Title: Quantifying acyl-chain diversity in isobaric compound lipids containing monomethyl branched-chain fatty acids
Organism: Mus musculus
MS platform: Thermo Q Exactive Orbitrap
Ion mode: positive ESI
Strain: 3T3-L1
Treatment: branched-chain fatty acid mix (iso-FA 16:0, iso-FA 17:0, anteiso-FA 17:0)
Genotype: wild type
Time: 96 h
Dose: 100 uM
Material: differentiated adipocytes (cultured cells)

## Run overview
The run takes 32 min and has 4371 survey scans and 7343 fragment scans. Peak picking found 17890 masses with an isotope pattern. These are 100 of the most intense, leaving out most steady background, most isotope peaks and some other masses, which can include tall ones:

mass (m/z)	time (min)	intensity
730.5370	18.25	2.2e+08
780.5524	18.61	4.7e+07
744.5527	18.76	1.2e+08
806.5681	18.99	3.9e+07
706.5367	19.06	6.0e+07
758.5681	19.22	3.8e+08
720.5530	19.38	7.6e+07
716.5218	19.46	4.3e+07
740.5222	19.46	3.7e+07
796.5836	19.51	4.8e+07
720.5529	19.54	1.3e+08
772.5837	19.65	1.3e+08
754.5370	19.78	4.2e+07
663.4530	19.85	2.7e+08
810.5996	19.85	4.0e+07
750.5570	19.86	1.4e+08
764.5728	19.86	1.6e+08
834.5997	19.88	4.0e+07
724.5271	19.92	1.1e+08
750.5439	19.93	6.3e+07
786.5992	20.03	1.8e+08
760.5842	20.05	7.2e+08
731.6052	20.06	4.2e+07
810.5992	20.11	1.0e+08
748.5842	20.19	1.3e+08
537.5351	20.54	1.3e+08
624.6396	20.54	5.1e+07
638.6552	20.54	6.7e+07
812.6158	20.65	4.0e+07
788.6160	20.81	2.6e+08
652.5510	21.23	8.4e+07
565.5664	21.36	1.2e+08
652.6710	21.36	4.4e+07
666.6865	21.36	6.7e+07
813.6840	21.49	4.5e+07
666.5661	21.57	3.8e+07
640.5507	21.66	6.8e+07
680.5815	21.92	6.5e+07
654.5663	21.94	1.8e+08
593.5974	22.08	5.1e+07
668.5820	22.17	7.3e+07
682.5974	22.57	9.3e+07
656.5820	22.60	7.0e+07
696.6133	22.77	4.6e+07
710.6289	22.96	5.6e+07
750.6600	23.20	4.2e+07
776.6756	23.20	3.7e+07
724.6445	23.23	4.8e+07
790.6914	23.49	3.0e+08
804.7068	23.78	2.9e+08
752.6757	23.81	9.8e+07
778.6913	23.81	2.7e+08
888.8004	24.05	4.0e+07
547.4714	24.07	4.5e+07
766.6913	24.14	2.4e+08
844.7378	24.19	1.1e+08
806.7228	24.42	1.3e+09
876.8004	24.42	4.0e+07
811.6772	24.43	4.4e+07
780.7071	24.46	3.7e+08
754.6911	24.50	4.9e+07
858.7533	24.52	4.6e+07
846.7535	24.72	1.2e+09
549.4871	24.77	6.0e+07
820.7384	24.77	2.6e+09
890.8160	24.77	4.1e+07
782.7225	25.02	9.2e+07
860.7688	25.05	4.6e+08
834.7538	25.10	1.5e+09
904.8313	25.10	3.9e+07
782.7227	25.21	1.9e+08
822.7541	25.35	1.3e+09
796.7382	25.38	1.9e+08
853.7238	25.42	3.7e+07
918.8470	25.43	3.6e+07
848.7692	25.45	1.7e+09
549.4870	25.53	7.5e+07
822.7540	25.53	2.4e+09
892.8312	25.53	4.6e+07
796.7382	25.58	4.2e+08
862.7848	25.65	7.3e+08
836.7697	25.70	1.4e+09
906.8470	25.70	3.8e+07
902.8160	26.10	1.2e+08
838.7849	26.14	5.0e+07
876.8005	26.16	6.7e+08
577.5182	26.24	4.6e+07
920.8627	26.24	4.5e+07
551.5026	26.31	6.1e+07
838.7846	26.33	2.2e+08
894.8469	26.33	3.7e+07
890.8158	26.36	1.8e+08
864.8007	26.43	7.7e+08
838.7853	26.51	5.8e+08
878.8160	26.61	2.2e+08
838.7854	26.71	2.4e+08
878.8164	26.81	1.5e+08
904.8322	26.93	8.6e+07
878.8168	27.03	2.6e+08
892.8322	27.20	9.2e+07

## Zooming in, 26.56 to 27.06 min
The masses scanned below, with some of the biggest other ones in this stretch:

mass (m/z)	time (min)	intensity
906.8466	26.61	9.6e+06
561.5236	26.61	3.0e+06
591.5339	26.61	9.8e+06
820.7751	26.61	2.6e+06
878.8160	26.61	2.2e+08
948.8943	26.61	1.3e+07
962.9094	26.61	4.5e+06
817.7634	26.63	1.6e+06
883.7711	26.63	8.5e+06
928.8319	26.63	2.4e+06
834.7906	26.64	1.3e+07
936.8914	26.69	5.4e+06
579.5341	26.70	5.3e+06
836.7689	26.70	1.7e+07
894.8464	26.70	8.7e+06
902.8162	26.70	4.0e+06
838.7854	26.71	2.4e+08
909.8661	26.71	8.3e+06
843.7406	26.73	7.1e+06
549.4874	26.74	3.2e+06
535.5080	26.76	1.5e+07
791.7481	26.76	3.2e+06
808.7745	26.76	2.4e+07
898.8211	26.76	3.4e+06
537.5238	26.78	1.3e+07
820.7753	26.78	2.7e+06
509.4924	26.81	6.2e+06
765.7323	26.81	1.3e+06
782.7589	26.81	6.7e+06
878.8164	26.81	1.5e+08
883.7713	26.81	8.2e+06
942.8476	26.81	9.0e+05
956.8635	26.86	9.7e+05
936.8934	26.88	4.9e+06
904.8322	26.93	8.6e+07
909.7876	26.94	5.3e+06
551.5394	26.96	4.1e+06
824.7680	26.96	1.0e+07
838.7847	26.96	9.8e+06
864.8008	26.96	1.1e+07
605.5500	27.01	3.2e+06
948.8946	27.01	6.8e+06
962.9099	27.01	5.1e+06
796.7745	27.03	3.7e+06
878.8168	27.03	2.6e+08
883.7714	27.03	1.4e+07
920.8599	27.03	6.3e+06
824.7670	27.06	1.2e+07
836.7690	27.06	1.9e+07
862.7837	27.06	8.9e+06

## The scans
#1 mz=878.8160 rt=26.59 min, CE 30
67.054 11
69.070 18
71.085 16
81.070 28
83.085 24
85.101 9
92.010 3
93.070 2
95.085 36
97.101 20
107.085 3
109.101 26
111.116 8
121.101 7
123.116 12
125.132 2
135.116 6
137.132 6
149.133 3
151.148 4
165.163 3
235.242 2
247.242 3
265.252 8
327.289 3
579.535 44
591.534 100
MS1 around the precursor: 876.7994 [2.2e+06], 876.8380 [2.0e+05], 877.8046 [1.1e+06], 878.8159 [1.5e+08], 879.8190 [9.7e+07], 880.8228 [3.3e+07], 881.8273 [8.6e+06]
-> triacylglycerol; TG 52:1; C55H104O6; [M+NH4]+.
Fragment ions:
67.054 C5H7+
69.070 C5H9+
71.085 C5H11+
81.070 C6H9+
83.085 C6H11+
85.101 C6H13+
95.085 C7H11+
97.101 C7H13+
109.101 C8H13+
111.116 C8H15+
121.101 C9H13+
123.116 C9H15+
135.116 C10H15+
137.132 C10H17+
151.148 C11H19+
265.252 C18H33O+
579.535 C37H71O4+
591.534 C38H71O4+

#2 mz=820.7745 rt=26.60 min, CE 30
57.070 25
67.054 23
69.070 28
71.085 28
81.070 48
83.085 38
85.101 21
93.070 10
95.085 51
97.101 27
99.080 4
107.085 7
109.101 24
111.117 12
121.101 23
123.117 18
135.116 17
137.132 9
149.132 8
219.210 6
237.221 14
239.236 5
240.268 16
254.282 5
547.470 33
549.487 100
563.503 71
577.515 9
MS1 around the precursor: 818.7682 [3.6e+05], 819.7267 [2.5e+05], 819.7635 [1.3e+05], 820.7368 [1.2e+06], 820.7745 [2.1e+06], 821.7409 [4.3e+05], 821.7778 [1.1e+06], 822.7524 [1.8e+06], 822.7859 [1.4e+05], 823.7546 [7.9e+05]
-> Best ion formula, uncertain: C52H102NO5+.
Fragment ions:
57.070 C4H9+
67.054 C5H7+
69.070 C5H9+
71.085 C5H11+
81.070 C6H9+
83.085 C6H11+
85.101 C6H13+
93.070 C7H9+
95.085 C7H11+
97.101 C7H13+
99.080 C6H11O+
107.085 C8H11+
109.101 C8H13+
111.117 C8H15+
121.101 C9H13+
123.117 C9H15+
135.116 C10H15+
137.132 C10H17+
149.132 C11H17+
219.210 C16H27+
237.221 C16H29O+
239.236 C16H31O+
240.268 C16H34N+
549.487 C35H65O4+
563.503 C36H67O4+

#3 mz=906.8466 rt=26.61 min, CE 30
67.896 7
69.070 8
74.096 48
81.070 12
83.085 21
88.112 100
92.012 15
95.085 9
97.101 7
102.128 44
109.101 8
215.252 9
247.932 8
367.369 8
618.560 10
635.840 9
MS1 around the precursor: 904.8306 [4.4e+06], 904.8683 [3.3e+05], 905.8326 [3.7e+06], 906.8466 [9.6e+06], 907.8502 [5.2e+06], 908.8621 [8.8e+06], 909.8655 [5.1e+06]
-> Best ion formula, uncertain: C57H112NO6+.
Fragment ions:
69.070 C5H9+
81.070 C6H9+
83.085 C6H11+
95.085 C7H11+
97.101 C7H13+
109.101 C8H13+

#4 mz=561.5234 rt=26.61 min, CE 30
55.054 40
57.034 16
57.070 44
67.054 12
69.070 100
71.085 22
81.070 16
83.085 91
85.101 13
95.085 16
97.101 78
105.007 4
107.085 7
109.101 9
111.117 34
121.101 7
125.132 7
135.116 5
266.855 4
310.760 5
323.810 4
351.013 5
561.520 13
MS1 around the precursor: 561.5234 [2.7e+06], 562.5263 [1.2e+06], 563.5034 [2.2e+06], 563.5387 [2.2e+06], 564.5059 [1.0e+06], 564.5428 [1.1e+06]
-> Best ion formula, uncertain: C37H69O3+. This ion alone may not settle the call.
Fragment ions:
55.054 C4H7+
57.034 C3H5O+
57.070 C4H9+
67.054 C5H7+
69.070 C5H9+
71.085 C5H11+
81.070 C6H9+
83.085 C6H11+
85.101 C6H13+
95.085 C7H11+
97.101 C7H13+
107.085 C8H11+
109.101 C8H13+
111.117 C8H15+
121.101 C9H13+
125.132 C9H17+
135.116 C10H15+
561.520 C37H69O3+ precursor

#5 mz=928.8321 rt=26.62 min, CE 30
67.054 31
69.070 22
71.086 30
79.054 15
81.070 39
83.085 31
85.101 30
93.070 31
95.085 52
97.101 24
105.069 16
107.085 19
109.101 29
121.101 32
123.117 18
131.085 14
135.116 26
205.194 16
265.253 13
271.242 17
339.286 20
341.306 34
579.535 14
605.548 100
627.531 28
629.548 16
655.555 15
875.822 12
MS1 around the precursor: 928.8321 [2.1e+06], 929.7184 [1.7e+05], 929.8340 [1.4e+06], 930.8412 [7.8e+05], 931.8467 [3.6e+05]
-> Ion formula C59H110NO6+; adduct and structure open. Class: Glycerolipids.
Fragment ions:
67.054 C5H7+
69.070 C5H9+
71.086 C5H11+
79.054 C6H7+
81.070 C6H9+
83.085 C6H11+
85.101 C6H13+
93.070 C7H9+
95.085 C7H11+
97.101 C7H13+
105.069 C8H9+
107.085 C8H11+
109.101 C8H13+
121.101 C9H13+
123.117 C9H15+
131.085 C10H11+
135.116 C10H15+
205.194 C15H25+
265.253 C18H33O+
271.242 C20H31+
341.306 C24H39N+•
605.548 C39H73O4+
629.548 C41H73O4+

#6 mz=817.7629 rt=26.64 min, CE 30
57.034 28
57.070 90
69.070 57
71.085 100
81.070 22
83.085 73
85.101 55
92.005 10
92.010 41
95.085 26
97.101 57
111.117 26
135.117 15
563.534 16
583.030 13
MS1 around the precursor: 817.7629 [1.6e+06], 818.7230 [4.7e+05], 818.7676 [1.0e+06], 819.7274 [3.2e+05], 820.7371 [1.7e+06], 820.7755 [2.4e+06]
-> Best ion formula, uncertain: C53H101O5+.
Fragment ions:
57.034 C3H5O+
57.070 C4H9+
69.070 C5H9+
71.085 C5H11+
81.070 C6H9+
83.085 C6H11+
85.101 C6H13+
95.085 C7H11+
97.101 C7H13+
111.117 C8H15+
135.117 C10H15+

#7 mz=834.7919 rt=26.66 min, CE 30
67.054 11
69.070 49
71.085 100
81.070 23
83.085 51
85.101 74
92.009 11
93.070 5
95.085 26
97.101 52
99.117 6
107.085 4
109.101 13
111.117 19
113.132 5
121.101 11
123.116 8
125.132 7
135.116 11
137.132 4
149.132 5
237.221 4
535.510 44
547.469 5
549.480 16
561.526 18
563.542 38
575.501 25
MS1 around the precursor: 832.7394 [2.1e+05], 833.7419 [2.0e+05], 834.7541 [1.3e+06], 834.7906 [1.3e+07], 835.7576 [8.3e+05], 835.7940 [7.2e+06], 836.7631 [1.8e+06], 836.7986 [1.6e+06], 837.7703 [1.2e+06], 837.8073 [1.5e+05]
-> Likely formula C53H100O5 ([M+NH4]+, ion C53H104NO5+). Class: Glycerolipids.
Fragment ions:
67.054 C5H7+
69.070 C5H9+
71.085 C5H11+
81.070 C6H9+
83.085 C6H11+
85.101 C6H13+
93.070 C7H9+
95.085 C7H11+
97.101 C7H13+
99.117 C7H15+
107.085 C8H11+
109.101 C8H13+
111.117 C8H15+
113.132 C8H17+
121.101 C9H13+
123.116 C9H15+
125.132 C9H17+
135.116 C10H15+
137.132 C10H17+
149.132 C11H17+

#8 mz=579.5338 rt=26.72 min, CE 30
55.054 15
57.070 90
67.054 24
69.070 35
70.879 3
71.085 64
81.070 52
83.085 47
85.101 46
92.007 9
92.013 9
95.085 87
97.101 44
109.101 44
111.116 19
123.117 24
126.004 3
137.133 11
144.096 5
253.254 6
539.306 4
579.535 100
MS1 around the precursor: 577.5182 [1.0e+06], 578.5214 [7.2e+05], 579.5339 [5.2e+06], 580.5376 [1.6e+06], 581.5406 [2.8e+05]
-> Ion formula C37H71O4+; adduct and structure open. Class: Glycerolipids.
Fragment ions:
55.054 C4H7+
57.070 C4H9+
67.054 C5H7+
69.070 C5H9+
71.085 C5H11+
81.070 C6H9+
83.085 C6H11+
85.101 C6H13+
95.085 C7H11+
97.101 C7H13+
109.101 C8H13+
111.116 C8H15+
123.117 C9H15+
137.133 C10H17+
579.535 C37H71O4+ precursor

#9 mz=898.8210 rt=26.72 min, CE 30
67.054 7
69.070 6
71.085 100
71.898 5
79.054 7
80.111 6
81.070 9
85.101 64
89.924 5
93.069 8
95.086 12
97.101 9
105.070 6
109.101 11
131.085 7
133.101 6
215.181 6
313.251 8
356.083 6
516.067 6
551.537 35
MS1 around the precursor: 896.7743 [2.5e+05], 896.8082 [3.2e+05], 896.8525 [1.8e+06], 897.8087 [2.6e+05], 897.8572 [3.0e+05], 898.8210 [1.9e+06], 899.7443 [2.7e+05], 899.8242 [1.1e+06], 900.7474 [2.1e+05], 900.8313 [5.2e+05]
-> Ion formula C58H108NO5+; adduct and structure open. This ion alone may not settle the call.
Fragment ions:
67.054 C5H7+
69.070 C5H9+
71.085 C5H11+
79.054 C6H7+
81.070 C6H9+
85.101 C6H13+
93.069 C7H9+
95.086 C7H11+
97.101 C7H13+
105.070 C8H9+
109.101 C8H13+
131.085 C10H11+
133.101 C10H13+
313.251 C22H33O+
551.537 C36H71O3+

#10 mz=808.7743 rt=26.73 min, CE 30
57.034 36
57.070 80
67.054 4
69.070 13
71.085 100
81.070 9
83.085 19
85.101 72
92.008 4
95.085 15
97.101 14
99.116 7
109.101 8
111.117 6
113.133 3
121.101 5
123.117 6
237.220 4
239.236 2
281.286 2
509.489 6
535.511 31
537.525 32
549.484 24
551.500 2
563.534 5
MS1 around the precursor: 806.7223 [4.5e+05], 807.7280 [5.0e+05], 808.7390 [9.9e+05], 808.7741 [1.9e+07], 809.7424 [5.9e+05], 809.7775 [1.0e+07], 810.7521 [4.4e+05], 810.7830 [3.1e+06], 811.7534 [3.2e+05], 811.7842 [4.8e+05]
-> Likely formula C51H98O5 ([M+NH4]+, ion C51H102NO5+). Class: Glycerolipids.
Fragment ions:
57.034 C3H5O+
57.070 C4H9+
67.054 C5H7+
69.070 C5H9+
71.085 C5H11+
81.070 C6H9+
83.085 C6H11+
85.101 C6H13+
95.085 C7H11+
97.101 C7H13+
99.116 C7H15+
109.101 C8H13+
111.117 C8H15+
121.101 C9H13+
123.117 C9H15+

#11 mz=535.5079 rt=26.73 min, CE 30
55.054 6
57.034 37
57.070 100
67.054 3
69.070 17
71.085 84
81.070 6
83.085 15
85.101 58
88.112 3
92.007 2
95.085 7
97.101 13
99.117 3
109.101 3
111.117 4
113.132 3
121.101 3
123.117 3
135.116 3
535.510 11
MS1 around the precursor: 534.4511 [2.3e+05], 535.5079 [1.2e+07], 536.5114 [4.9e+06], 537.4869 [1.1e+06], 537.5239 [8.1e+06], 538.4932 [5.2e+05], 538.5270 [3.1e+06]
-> Formula only (level 4): ion C35H67O3+; adduct uncertain.
Fragment ions:
55.054 C4H7+
57.034 C3H5O+
57.070 C4H9+
69.070 C5H9+
71.085 C5H11+
81.070 C6H9+
83.085 C6H11+
85.101 C6H13+
95.085 C7H11+
97.101 C7H13+
111.117 C8H15+
535.510 C35H67O3+ precursor

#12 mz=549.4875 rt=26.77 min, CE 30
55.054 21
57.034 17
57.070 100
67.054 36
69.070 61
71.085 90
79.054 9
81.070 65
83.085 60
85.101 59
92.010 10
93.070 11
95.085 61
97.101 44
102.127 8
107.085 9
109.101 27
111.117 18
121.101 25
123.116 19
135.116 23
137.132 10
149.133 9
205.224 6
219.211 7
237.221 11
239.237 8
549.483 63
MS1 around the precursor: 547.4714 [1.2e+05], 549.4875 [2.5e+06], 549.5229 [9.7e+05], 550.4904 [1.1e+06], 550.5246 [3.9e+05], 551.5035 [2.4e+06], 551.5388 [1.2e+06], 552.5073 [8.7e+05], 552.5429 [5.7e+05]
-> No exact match. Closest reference: DG 34:1 ([M+H-H2O]+ 577.5190), shifted by -28.0313 (-C2H4). Ion formula C35H65O4+.
Fragment ions:
55.054 C4H7+
57.034 C3H5O+
57.070 C4H9+
67.054 C5H7+
69.070 C5H9+
71.085 C5H11+
79.054 C6H7+
81.070 C6H9+
83.085 C6H11+
85.101 C6H13+
93.070 C7H9+
95.085 C7H11+
97.101 C7H13+
107.085 C8H11+
109.101 C8H13+
111.117 C8H15+
121.101 C9H13+
123.116 C9H15+
135.116 C10H15+
137.132 C10H17+
149.133 C11H17+
219.211 C16H27+
237.221 C16H29O+
239.237 C16H31O+
549.483 C35H65O4+ precursor

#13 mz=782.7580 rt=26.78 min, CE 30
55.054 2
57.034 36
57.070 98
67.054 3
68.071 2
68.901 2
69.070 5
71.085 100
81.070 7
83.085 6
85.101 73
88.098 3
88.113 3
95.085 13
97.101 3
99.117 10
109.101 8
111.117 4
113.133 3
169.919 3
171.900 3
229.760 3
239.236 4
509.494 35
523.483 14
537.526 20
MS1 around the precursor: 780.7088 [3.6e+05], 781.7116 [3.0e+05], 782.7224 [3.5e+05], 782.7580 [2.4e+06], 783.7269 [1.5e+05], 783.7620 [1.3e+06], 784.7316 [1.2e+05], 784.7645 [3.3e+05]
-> Likely formula C49H96O5 ([M+NH4]+, ion C49H100NO5+).
Fragment ions:
57.034 C3H5O+
57.070 C4H9+
69.070 C5H9+
71.085 C5H11+
81.070 C6H9+
83.085 C6H11+
85.101 C6H13+
95.085 C7H11+
99.117 C7H15+
109.101 C8H13+

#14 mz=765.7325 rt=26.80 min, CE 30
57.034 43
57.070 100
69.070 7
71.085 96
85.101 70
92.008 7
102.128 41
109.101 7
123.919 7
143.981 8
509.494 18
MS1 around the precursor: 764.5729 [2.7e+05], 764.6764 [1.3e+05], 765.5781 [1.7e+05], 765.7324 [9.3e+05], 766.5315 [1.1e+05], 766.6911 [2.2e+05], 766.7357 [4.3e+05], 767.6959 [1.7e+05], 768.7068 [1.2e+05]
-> Comes out with scan 13, and the two masses fit one molecule, C49H96O5, as [M+NH4]+ there and [M+H]+ here. That would make the ion C49H97O5+.
Fragment ions:
57.034 C3H5O+
57.070 C4H9+
69.070 C5H9+
71.085 C5H11+
85.101 C6H13+
109.101 C8H13+

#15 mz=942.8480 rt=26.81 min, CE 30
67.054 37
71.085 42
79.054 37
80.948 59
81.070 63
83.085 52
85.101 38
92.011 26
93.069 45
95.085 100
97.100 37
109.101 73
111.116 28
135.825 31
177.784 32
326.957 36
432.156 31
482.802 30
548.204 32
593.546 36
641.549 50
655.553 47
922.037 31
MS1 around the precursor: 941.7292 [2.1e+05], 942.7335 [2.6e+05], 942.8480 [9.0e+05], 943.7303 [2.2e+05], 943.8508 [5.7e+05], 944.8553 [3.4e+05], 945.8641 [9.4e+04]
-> Ion formula C60H112NO6+; adduct and structure open. Class: Glycerolipids.
Fragment ions:
67.054 C5H7+
71.085 C5H11+
79.054 C6H7+
81.070 C6H9+
83.085 C6H11+
85.101 C6H13+
93.069 C7H9+
95.085 C7H11+
97.100 C7H13+
109.101 C8H13+
111.116 C8H15+
641.549 C42H73O4+
655.553 C42H73NO4+•

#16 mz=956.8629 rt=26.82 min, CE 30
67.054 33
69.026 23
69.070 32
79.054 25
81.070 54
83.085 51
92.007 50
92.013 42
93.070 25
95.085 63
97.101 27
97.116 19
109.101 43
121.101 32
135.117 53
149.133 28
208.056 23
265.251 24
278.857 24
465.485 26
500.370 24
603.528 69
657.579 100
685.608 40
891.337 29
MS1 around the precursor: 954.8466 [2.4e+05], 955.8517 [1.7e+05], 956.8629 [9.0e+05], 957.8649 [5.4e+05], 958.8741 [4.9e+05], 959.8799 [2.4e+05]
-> Ion formula C61H114NO6+; adduct and structure open.
Fragment ions:
67.054 C5H7+
69.070 C5H9+
79.054 C6H7+
81.070 C6H9+
83.085 C6H11+
93.070 C7H9+
95.085 C7H11+
97.101 C7H13+
109.101 C8H13+
121.101 C9H13+
135.117 C10H15+
149.133 C11H17+
265.251 C18H33O+
657.579 C43H77O4+

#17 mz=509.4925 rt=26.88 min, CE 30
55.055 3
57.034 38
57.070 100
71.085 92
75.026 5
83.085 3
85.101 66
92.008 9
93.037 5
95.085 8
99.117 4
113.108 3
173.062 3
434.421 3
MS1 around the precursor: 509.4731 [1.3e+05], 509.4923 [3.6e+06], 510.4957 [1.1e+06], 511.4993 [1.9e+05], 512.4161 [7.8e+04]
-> Best ion formula, uncertain: C33H65O3+.
Fragment ions:
57.034 C3H5O+
57.070 C4H9+
71.085 C5H11+
85.101 C6H13+
95.085 C7H11+

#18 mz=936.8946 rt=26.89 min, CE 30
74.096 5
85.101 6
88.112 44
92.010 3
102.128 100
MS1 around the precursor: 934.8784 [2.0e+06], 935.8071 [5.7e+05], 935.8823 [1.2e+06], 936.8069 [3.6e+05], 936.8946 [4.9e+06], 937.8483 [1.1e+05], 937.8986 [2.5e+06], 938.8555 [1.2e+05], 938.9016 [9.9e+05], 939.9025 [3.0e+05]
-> Ion formula C59H118NO6+; adduct and structure open.
Fragment ions:
85.101 C6H13+

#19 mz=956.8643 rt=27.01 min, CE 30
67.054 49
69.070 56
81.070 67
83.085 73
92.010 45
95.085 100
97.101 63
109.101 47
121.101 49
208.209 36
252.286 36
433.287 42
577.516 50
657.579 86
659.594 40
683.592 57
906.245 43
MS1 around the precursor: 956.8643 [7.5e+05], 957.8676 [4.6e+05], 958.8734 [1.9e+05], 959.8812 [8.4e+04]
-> Likely formula C61H110O6 ([M+NH4]+, ion C61H114NO6+). Class: Glycerolipids.
Fragment ions:
67.054 C5H7+
69.070 C5H9+
81.070 C6H9+
83.085 C6H11+
95.085 C7H11+
97.101 C7H13+
109.101 C8H13+
121.101 C9H13+
577.516 C37H69O4+
657.579 C43H77O4+
659.594 C43H79O4+

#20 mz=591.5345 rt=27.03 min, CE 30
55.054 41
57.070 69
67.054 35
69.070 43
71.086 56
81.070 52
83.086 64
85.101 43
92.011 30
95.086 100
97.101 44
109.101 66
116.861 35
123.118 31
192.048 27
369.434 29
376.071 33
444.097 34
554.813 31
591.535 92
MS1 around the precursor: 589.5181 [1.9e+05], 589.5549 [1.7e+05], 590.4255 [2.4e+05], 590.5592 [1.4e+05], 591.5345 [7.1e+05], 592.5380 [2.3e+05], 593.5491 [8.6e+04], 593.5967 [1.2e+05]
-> This mass peaks at the same time as that of scan 1, whose fragments include this mass, so it may be a piece formed before the scan. From this scan alone: Ion formula C38H71O4+; adduct and structure open.
Fragment ions:
55.054 C4H7+
57.070 C4H9+
67.054 C5H7+
69.070 C5H9+
71.086 C5H11+
81.070 C6H9+
83.086 C6H11+
85.101 C6H13+
95.086 C7H11+
97.101 C7H13+
109.101 C8H13+
591.535 C38H71O4+ precursor

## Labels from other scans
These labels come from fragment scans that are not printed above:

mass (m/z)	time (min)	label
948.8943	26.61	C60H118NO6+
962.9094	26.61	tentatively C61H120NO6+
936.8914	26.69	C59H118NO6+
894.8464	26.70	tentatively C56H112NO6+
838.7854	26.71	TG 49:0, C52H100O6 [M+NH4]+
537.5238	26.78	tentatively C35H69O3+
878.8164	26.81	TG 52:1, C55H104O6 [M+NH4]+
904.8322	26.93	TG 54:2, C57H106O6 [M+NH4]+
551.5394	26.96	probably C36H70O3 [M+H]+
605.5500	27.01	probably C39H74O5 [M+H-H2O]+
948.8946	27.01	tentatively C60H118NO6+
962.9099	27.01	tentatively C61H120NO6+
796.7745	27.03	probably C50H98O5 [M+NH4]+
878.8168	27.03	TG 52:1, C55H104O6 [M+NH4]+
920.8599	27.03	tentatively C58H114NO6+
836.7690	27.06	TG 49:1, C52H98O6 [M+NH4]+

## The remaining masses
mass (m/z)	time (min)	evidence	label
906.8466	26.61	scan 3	tentatively C57H112NO6+
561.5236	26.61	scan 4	tentatively C37H69O3+
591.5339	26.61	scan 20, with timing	C38H71O4+, probably an in-source fragment of the molecule that gives 878.8160 (TG 52:1)
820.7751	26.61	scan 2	tentatively C52H102NO5+
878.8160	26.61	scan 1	TG 52:1, C55H104O6 [M+NH4]+
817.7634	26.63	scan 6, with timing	probably [M+H]+ of the molecule that gives 834.7906 (C53H100O5)
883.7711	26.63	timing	probably [M+Na]+ of the molecule that gives 878.8160 (TG 52:1)
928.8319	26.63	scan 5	C59H110NO6+
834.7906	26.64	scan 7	probably C53H100O5 [M+NH4]+
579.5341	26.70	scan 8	C37H71O4+
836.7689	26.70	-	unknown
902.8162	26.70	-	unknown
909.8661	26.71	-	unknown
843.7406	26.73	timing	probably [M+Na]+ of the molecule that gives 838.7854 (TG 49:0)
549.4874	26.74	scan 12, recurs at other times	C35H65O4+ (perhaps background, or a peak's tail)
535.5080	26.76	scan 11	C35H67O3+
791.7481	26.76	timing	probably [M+H]+ of the molecule that gives 808.7745 (C51H98O5)
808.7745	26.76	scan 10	probably C51H98O5 [M+NH4]+
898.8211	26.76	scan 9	probably C58H108NO5+
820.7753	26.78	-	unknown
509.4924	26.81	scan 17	tentatively C33H65O3+
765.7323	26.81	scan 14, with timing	probably [M+H]+ of the molecule that gives 782.7589 (C49H96O5)
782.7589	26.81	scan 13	probably C49H96O5 [M+NH4]+
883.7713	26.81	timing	probably [M+Na]+ of the molecule that gives 878.8164 (TG 52:1)
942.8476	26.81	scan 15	C60H112NO6+
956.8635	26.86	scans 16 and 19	probably C61H110O6 [M+NH4]+
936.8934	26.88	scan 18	C59H118NO6+
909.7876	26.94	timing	probably [M+Na]+ of the molecule that gives 904.8322 (TG 54:2)
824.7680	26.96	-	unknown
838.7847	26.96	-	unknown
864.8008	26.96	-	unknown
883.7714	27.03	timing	probably [M+Na]+ of the molecule that gives 878.8168 (TG 52:1)
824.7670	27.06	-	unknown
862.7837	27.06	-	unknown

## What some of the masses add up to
- At 26.61 min, 3 masses probably come from one molecule, TG 52:1 (C55H104O6): 878.8160 [M+NH4]+, 883.7711 [M+Na]+ and 591.5339 fragment.
- At 26.64 min, 2 masses probably come from one molecule, C53H100O5: 834.7906 [M+NH4]+ and 817.7634 [M+H]+.
- At 26.71 min, 2 masses probably come from one molecule, TG 49:0 (C52H100O6): 838.7854 [M+NH4]+ and 843.7406 [M+Na]+.
- At 26.76 min, 2 masses probably come from one molecule, C51H98O5: 808.7745 [M+NH4]+ and 791.7481 [M+H]+.
- At 26.81 min, 2 masses probably come from one molecule, TG 52:1 (C55H104O6): 878.8164 [M+NH4]+ and 883.7713 [M+Na]+.
- At 26.81 min, 2 masses probably come from one molecule, C49H96O5: 782.7589 [M+NH4]+ and 765.7323 [M+H]+.
- At 26.93 min, 2 masses probably come from one molecule, TG 54:2 (C57H106O6): 904.8322 [M+NH4]+ and 909.7876 [M+Na]+.
- At 27.03 min, 2 masses probably come from one molecule, TG 52:1 (C55H104O6): 878.8168 [M+NH4]+ and 883.7714 [M+Na]+.